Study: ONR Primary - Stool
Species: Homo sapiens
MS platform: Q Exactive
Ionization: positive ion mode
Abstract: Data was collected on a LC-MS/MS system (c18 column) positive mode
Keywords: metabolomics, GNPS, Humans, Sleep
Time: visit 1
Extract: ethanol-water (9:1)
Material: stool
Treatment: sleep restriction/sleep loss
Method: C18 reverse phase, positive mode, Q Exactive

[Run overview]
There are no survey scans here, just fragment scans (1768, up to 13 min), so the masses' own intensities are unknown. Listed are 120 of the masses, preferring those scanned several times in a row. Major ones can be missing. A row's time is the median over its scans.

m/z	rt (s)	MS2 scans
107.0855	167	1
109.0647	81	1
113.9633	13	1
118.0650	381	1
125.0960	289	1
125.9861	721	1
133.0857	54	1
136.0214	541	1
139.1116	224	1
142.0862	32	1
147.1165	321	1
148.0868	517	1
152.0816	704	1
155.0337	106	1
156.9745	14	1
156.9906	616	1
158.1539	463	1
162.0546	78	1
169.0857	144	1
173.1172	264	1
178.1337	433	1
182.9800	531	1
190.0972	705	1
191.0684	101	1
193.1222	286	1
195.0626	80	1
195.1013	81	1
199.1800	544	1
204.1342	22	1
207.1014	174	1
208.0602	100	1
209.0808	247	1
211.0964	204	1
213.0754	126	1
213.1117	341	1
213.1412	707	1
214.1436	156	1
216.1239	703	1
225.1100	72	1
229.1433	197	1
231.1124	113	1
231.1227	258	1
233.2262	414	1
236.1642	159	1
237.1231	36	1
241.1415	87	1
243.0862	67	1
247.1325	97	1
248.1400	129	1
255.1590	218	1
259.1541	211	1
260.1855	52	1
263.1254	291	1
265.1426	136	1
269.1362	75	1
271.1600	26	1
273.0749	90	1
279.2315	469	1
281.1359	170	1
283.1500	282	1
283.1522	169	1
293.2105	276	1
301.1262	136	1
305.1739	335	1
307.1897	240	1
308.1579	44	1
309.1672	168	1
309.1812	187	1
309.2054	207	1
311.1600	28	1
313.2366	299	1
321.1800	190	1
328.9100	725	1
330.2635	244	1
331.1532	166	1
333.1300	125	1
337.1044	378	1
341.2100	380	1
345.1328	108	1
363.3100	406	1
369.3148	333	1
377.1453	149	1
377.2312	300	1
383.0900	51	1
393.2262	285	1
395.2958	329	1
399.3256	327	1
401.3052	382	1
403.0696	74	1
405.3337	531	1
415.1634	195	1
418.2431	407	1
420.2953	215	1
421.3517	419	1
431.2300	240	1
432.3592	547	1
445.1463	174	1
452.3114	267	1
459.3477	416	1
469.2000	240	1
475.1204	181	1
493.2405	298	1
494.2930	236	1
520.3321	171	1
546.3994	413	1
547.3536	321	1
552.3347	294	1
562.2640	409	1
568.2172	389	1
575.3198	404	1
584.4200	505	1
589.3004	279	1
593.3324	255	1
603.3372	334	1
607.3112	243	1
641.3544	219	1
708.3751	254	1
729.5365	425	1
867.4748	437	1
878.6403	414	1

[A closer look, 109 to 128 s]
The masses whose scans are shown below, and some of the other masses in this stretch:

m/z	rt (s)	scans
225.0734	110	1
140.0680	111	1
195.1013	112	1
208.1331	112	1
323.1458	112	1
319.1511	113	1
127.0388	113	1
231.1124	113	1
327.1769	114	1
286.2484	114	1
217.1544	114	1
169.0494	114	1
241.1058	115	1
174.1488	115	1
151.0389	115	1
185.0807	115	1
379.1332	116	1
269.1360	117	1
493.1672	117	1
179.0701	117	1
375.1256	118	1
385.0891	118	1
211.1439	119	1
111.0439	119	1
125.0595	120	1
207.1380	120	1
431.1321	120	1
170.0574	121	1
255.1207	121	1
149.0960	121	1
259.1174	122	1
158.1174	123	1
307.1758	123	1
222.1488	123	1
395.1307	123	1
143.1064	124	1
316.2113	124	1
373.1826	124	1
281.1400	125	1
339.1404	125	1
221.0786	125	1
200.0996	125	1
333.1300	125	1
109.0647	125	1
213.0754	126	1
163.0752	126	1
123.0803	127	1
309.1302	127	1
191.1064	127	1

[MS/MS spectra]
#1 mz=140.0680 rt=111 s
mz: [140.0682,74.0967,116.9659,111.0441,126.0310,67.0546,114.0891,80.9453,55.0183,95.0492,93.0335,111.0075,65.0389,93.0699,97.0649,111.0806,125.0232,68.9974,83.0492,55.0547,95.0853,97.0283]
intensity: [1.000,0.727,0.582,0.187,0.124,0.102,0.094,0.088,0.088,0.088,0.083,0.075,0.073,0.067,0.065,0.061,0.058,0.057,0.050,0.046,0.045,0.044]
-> Fragments with one fitting formula: 55.0547 C4H7+.

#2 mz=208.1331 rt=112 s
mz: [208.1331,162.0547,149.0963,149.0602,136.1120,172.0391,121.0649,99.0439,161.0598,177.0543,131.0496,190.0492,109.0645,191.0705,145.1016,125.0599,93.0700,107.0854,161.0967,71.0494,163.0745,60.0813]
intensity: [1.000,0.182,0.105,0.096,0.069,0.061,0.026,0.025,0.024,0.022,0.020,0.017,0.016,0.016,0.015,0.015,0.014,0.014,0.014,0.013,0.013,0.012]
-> The ion is C12H18NO2+. Confidence 0.92.
Fragment ions: 208.1331 precursor | 163.0745 C10H11O2+ (loss of C2H7N) | 161.0967 C11H13O+ (loss of CH5NO) | 149.0963 C10H13O+ (loss of C2H5NO) | 149.0602 C9H9O2+ (loss of C3H9N) | 145.1016 C11H13+ (loss of CH5NO2) | 136.1120 C9H14N+ (loss of C3H4O2) | 131.0496 C9H7O+ | 125.0599 C7H9O2+ (loss of C5H9N) | 121.0649 C8H9O+ (loss of C4H9NO) | 109.0645 C7H9O+ (loss of C5H9NO) | 107.0854 C8H11+ | 99.0439 C5H7O2+ | 93.0700 C7H9+ | 71.0494 C4H7O+ | 60.0813 C3H10N+

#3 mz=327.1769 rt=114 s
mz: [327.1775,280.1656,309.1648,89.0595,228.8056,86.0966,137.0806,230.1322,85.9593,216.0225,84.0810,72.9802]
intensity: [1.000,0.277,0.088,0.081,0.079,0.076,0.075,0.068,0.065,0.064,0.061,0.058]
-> Fragments with one fitting formula: 89.0595 C4H9O2+, 86.0966 C5H12N+, 84.0810 C5H10N+. Often a marker: 89.0595 (polyethylene glycol unit), 86.0966 (leucine or isoleucine immonium), 84.0810 (lysine or pipecolate immonium); isomers are possible.

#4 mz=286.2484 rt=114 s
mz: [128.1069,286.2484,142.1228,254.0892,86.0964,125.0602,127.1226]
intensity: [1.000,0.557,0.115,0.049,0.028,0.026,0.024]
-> Best ion formula, uncertain: C15H32N3O2+. Confidence 0.64.
Fragment ions: 286.2484 precursor | 142.1228 C8H16NO+ | 128.1069 C7H14NO+
Chance of each structure for C15H31N3O2 [M+H]+: CCCC(=O)NCCCCNCCCNC(=O)CCC (in silico): 11% | CC(C)C(=O)NCCCCNCCCNC(=O)C(C)C (in silico): 4% | none of these: 85%

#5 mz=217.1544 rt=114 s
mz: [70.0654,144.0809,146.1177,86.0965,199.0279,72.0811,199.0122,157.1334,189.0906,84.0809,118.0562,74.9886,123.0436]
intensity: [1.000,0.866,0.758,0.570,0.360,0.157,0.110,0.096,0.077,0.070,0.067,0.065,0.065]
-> Best ion formula, uncertain: C10H21N2O3+. This ion alone may not settle the call. Confidence 0.72.
Fragment ions: 157.1334 C8H17N2O+ (loss of C2H4O2) | 146.1177 C7H16NO2+ (loss of C3H5NO) | 86.0965 C5H12N+ | 84.0809 C5H10N+ | 72.0811 C4H10N+ | 70.0654 C4H8N+

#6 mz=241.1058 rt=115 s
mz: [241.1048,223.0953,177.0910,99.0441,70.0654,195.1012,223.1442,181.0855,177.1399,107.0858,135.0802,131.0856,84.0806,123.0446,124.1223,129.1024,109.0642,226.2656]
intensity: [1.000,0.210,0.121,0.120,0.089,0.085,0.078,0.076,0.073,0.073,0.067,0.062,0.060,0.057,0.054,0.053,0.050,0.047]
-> Neutral losses: H2O to 223.0953, CH2O2 to 195.1012, C2H4O2 to 181.0855, CH2O2 + H2O to 177.0910. Fragments with one fitting formula: 135.0802 C9H11O+, 131.0856 C10H11+, 129.1024 C6H13N2O+, 123.0446 C7H7O2+, 107.0858 C8H11+, 99.0441 C5H7O2+, 84.0806 C5H10N+, 70.0654 C4H8N+. Often a marker: 84.0806 (lysine or pipecolate immonium), 70.0654 (proline immonium); isomers are possible.

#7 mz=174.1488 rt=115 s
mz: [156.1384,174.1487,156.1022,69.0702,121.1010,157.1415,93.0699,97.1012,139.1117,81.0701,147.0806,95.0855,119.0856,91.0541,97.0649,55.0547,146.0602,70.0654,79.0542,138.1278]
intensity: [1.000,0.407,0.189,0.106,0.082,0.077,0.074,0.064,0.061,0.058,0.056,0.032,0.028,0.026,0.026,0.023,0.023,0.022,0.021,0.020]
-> Tentatively 9-aminononanoic acid, NCCCCCCCCC(=O)O (C9H19NO2, [M+H]+). Confidence 0.67.
Fragment ions: 174.1487 precursor | 156.1384 C9H18NO+ (loss of H2O) | 139.1117 C9H15O+ (loss of H2O + NH3) | 121.1010 C9H13+ (loss of 2 H2O + NH3) | 97.1012 C7H13+ (loss of C2H7NO2) | 93.0699 C7H9+ | 81.0701 C6H9+ | 69.0702 C5H9+
Chance of each structure for C9H19NO2 [M+H]+: 9-aminononanoic acid, NCCCCCCCCC(=O)O: 67% | none of these: 33%

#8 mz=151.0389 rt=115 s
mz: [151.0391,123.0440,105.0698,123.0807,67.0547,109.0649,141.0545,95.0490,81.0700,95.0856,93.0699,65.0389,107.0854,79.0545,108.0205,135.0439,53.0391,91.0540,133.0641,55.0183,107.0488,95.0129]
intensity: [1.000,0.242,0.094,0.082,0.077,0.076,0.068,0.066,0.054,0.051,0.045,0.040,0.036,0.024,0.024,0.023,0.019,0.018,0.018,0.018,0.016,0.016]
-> The ion is C8H7O3+. This scan alone may not settle the call.

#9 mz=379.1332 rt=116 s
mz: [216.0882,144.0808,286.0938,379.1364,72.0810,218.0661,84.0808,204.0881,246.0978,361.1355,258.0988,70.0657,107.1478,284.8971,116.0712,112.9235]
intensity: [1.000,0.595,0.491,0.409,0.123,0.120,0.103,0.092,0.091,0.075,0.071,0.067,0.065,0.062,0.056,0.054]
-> Fragments with one fitting formula: 144.0808 C10H10N+, 116.0712 C5H10NO2+, 84.0808 C5H10N+, 72.0810 C4H10N+, 70.0657 C4H8N+.

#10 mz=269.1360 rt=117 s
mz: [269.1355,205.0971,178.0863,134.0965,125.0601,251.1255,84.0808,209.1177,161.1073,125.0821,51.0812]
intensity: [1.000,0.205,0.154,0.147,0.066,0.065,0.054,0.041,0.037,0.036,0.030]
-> Neutral losses: H2O to 251.1255. Fragments with one fitting formula: 161.1073 C10H13N2+, 134.0965 C9H12N+, 125.0821 C5H9N4+, 84.0808 C5H10N+. Often a marker: 84.0808 (lysine or pipecolate immonium); isomers are possible.

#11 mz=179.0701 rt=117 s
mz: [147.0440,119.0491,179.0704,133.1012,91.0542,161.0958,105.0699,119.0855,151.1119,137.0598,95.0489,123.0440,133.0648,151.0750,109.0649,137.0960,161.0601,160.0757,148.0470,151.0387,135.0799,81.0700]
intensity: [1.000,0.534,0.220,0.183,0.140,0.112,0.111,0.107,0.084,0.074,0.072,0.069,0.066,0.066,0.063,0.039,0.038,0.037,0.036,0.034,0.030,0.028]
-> [M+H]+ of C10H10O3; a weak lead is Methyl 4-hydroxycinnamate, COC(=O)C=Cc1ccc(O)cc1 or something close to it. Confidence 0.53.
Fragment ions: 179.0704 precursor | 151.0750 C9H11O2+ (loss of CO) | 147.0440 C9H7O2+ (loss of CH4O) | 137.0598 C8H9O2+ (loss of C2H2O) | 133.0648 C9H9O+ (loss of CH2O2) | 123.0440 C7H7O2+ (loss of C3H4O) | 119.0491 C8H7O+ (loss of C2H4O2) | 109.0649 C7H9O+ (loss of C3H2O2) | 105.0699 C8H9+ (loss of C2H2O3) | 95.0489 C6H7O+ (loss of C4H4O2) | 91.0542 C7H7+ (loss of C3H4O3)
Chance of each structure for C10H10O3 [M+H]+: Methyl 4-hydroxycinnamate, COC(=O)C=Cc1ccc(O)cc1: 39% | Coniferyl aldehyde, COc1cc(C=CC=O)ccc1O: 7% | none of these: 54%

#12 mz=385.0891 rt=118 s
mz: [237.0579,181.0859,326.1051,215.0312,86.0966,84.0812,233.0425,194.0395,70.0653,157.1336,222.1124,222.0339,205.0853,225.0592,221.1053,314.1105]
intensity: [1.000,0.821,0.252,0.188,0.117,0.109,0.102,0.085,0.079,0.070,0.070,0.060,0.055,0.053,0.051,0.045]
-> Fragments with one fitting formula: 157.1336 C8H17N2O+, 86.0966 C5H12N+, 84.0812 C5H10N+, 70.0653 C4H8N+.

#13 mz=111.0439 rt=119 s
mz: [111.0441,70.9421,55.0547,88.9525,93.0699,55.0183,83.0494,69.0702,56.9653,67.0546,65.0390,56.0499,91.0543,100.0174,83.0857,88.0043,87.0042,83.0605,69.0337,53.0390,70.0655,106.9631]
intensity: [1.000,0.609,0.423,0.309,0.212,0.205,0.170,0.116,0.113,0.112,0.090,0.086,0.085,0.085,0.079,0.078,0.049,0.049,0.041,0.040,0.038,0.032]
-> Ion C6H7O2+, likely [M+H]+ of C6H6O2; structure open.

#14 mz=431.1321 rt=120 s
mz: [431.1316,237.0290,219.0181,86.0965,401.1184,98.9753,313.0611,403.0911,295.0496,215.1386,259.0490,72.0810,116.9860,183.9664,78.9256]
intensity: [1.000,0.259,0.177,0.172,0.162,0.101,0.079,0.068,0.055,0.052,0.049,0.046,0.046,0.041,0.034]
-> Fragments with one fitting formula: 86.0965 C5H12N+, 72.0810 C4H10N+. Often a marker: 86.0965 (leucine or isoleucine immonium); isomers are possible.

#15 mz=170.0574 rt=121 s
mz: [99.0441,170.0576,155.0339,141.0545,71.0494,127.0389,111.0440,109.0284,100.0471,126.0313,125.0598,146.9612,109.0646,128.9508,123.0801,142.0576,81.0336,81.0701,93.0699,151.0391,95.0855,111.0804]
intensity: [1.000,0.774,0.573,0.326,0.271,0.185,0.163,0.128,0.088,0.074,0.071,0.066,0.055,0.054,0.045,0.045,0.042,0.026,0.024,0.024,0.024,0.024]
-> Fragments with one fitting formula: 155.0339 C7H7O4+, 141.0545 C7H9O3+, 127.0389 C6H7O3+, 125.0598 C7H9O2+, 111.0440 C6H7O2+, 109.0646 C7H9O+, 109.0284 C6H5O2+, 99.0441 C5H7O2+, 71.0494 C4H7O+.

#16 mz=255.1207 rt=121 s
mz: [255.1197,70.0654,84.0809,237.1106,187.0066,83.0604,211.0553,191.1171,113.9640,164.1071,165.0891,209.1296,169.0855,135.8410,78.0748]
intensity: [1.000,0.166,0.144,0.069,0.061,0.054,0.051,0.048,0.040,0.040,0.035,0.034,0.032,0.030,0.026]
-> Neutral losses: H2O to 237.1106. Fragments with one fitting formula: 164.1071 C10H14NO+, 84.0809 C5H10N+, 83.0604 C4H7N2+, 70.0654 C4H8N+. Often a marker: 84.0809 (lysine or pipecolate immonium), 70.0654 (proline immonium); isomers are possible.

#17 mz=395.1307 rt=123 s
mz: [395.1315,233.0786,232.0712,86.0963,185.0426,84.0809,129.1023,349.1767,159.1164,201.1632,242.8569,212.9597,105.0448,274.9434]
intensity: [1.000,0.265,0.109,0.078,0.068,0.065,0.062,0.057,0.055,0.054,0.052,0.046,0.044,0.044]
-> Formula candidates: C15H19N6O7+ 0.24. Neutral losses: C6H10O5 to 233.0786. Fragments with one fitting formula: 159.1164 C12H15+, 129.1023 C6H13N2O+, 105.0448 C6H5N2+, 86.0963 C5H12N+, 84.0809 C5H10N+. Often a marker: 86.0963 (leucine or isoleucine immonium), 84.0809 (lysine or pipecolate immonium); isomers are possible.

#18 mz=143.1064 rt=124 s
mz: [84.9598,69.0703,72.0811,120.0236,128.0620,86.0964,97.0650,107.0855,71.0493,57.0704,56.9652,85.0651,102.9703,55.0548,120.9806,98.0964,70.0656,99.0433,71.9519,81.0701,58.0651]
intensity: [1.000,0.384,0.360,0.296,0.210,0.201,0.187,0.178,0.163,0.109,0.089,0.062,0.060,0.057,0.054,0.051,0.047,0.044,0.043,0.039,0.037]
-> Neutral losses: 2 H2O to 107.0855, C2H6O to 97.0650. Fragments with one fitting formula: 98.0964 C6H12N+, 97.0650 C6H9O+, 86.0964 C5H12N+, 85.0651 C5H9O+, 72.0811 C4H10N+, 71.0493 C4H7O+, 69.0703 C5H9+, 57.0704 C4H9+, 55.0548 C4H7+. Often a marker: 86.0964 (leucine or isoleucine immonium); isomers are possible.

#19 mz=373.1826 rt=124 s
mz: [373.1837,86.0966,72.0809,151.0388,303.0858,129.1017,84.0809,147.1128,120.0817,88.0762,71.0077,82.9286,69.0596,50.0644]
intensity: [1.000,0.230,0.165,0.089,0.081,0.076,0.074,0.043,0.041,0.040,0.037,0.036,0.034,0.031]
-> Fragments with one fitting formula: 147.1128 C6H15N2O2+, 88.0762 C4H10NO+, 86.0966 C5H12N+, 84.0809 C5H10N+, 72.0809 C4H10N+. Often a marker: 86.0966 (leucine or isoleucine immonium), 84.0809 (lysine or pipecolate immonium); isomers are possible.

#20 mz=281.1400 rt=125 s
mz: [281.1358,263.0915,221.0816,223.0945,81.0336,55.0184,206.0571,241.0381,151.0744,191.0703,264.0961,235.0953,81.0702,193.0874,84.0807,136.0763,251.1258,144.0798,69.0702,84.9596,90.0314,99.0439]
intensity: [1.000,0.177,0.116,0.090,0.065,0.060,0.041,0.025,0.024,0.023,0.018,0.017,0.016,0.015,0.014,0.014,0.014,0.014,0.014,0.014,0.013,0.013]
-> Fragments with one fitting formula: 99.0439 C5H7O2+, 84.0807 C5H10N+, 81.0702 C6H9+, 81.0336 C5H5O+, 69.0702 C5H9+, 55.0184 C3H3O+.

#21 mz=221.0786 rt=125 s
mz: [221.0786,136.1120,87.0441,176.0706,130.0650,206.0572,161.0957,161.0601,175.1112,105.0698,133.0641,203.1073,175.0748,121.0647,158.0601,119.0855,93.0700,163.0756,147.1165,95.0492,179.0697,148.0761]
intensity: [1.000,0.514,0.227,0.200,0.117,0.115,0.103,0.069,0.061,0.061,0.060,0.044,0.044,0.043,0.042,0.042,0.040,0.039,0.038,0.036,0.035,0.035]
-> Best ion formula, uncertain: C10H14NaO4+. This spectrum alone may not be enough to confirm it.

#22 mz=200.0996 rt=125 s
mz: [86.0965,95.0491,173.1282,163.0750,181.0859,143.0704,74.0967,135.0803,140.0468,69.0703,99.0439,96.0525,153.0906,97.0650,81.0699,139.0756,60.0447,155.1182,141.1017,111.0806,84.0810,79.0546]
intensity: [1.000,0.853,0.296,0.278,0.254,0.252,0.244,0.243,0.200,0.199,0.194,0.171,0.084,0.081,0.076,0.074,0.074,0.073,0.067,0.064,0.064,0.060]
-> Fragments with one fitting formula: 155.1182 C8H15N2O+, 74.0967 C4H12N+, 60.0447 C2H6NO+.

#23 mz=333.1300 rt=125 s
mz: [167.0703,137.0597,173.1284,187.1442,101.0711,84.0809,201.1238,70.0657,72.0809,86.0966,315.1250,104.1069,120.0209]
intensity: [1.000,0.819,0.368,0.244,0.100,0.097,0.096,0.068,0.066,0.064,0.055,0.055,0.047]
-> Possibly a dimer of the ion at 167.0703. Formula candidates: C14H25N2O3S2+ 0.37; C14H17N6O4+ 0.31; C13H21N2O8+ 0.13. Fragments with one fitting formula: 173.1284 C8H17N2O2+, 104.1069 C5H14NO+, 101.0711 C4H9N2O+, 86.0966 C5H12N+, 84.0809 C5H10N+, 72.0809 C4H10N+, 70.0657 C4H8N+.

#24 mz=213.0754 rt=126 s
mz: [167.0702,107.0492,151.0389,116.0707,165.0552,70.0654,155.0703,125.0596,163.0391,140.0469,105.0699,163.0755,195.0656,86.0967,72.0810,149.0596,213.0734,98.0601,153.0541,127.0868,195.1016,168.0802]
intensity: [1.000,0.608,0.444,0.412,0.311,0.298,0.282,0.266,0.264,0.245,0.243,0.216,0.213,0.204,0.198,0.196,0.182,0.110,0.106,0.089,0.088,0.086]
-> Neutral losses: H2O to 195.0656, CH2O2 to 167.0702, C2H4O2 to 153.0541, CH2O2 + H2O to 149.0596. Fragments with one fitting formula: 155.0703 C8H11O3+, 125.0596 C7H9O2+, 107.0492 C7H7O+, 105.0699 C8H9+, 70.0654 C4H8N+. Often a marker: 70.0654 (proline immonium); isomers are possible.

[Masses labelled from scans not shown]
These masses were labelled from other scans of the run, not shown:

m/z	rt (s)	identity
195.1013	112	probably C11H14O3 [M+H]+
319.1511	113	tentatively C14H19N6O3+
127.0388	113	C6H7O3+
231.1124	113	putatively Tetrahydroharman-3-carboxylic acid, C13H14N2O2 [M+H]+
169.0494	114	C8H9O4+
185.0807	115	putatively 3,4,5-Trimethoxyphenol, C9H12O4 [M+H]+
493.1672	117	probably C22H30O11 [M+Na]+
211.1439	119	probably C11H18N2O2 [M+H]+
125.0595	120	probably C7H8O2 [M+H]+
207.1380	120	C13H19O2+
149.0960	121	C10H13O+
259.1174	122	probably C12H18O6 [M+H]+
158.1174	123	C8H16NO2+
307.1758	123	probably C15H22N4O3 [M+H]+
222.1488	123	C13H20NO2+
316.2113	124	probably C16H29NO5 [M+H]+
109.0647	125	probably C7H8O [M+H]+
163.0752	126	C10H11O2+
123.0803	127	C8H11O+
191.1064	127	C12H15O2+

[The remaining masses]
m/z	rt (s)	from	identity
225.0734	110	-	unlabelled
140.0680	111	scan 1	unlabelled
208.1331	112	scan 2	C12H18NO2+
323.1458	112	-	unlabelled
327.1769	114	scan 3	unlabelled
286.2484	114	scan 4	tentatively C15H32N3O2+
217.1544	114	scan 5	tentatively C10H21N2O3+
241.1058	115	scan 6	unlabelled
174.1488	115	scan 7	tentatively 9-aminononanoic acid, C9H19NO2 [M+H]+
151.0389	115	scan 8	probably C8H7O3+
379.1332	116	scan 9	unlabelled
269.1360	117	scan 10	unlabelled
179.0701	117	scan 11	tentatively Methyl 4-hydroxycinnamate or an isomer, C10H10O3 [M+H]+
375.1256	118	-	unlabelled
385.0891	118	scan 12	unlabelled
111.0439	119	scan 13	probably C6H6O2 [M+H]+
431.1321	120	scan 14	unlabelled
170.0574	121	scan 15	unlabelled
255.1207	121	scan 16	unlabelled
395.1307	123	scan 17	unlabelled
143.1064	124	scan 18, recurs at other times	unlabelled (perhaps background, or a peak's tail)
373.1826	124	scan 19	unlabelled
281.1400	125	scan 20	unlabelled
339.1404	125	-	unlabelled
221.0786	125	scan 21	tentatively C10H14NaO4+
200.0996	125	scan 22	unlabelled
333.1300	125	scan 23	unlabelled
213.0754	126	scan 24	unlabelled
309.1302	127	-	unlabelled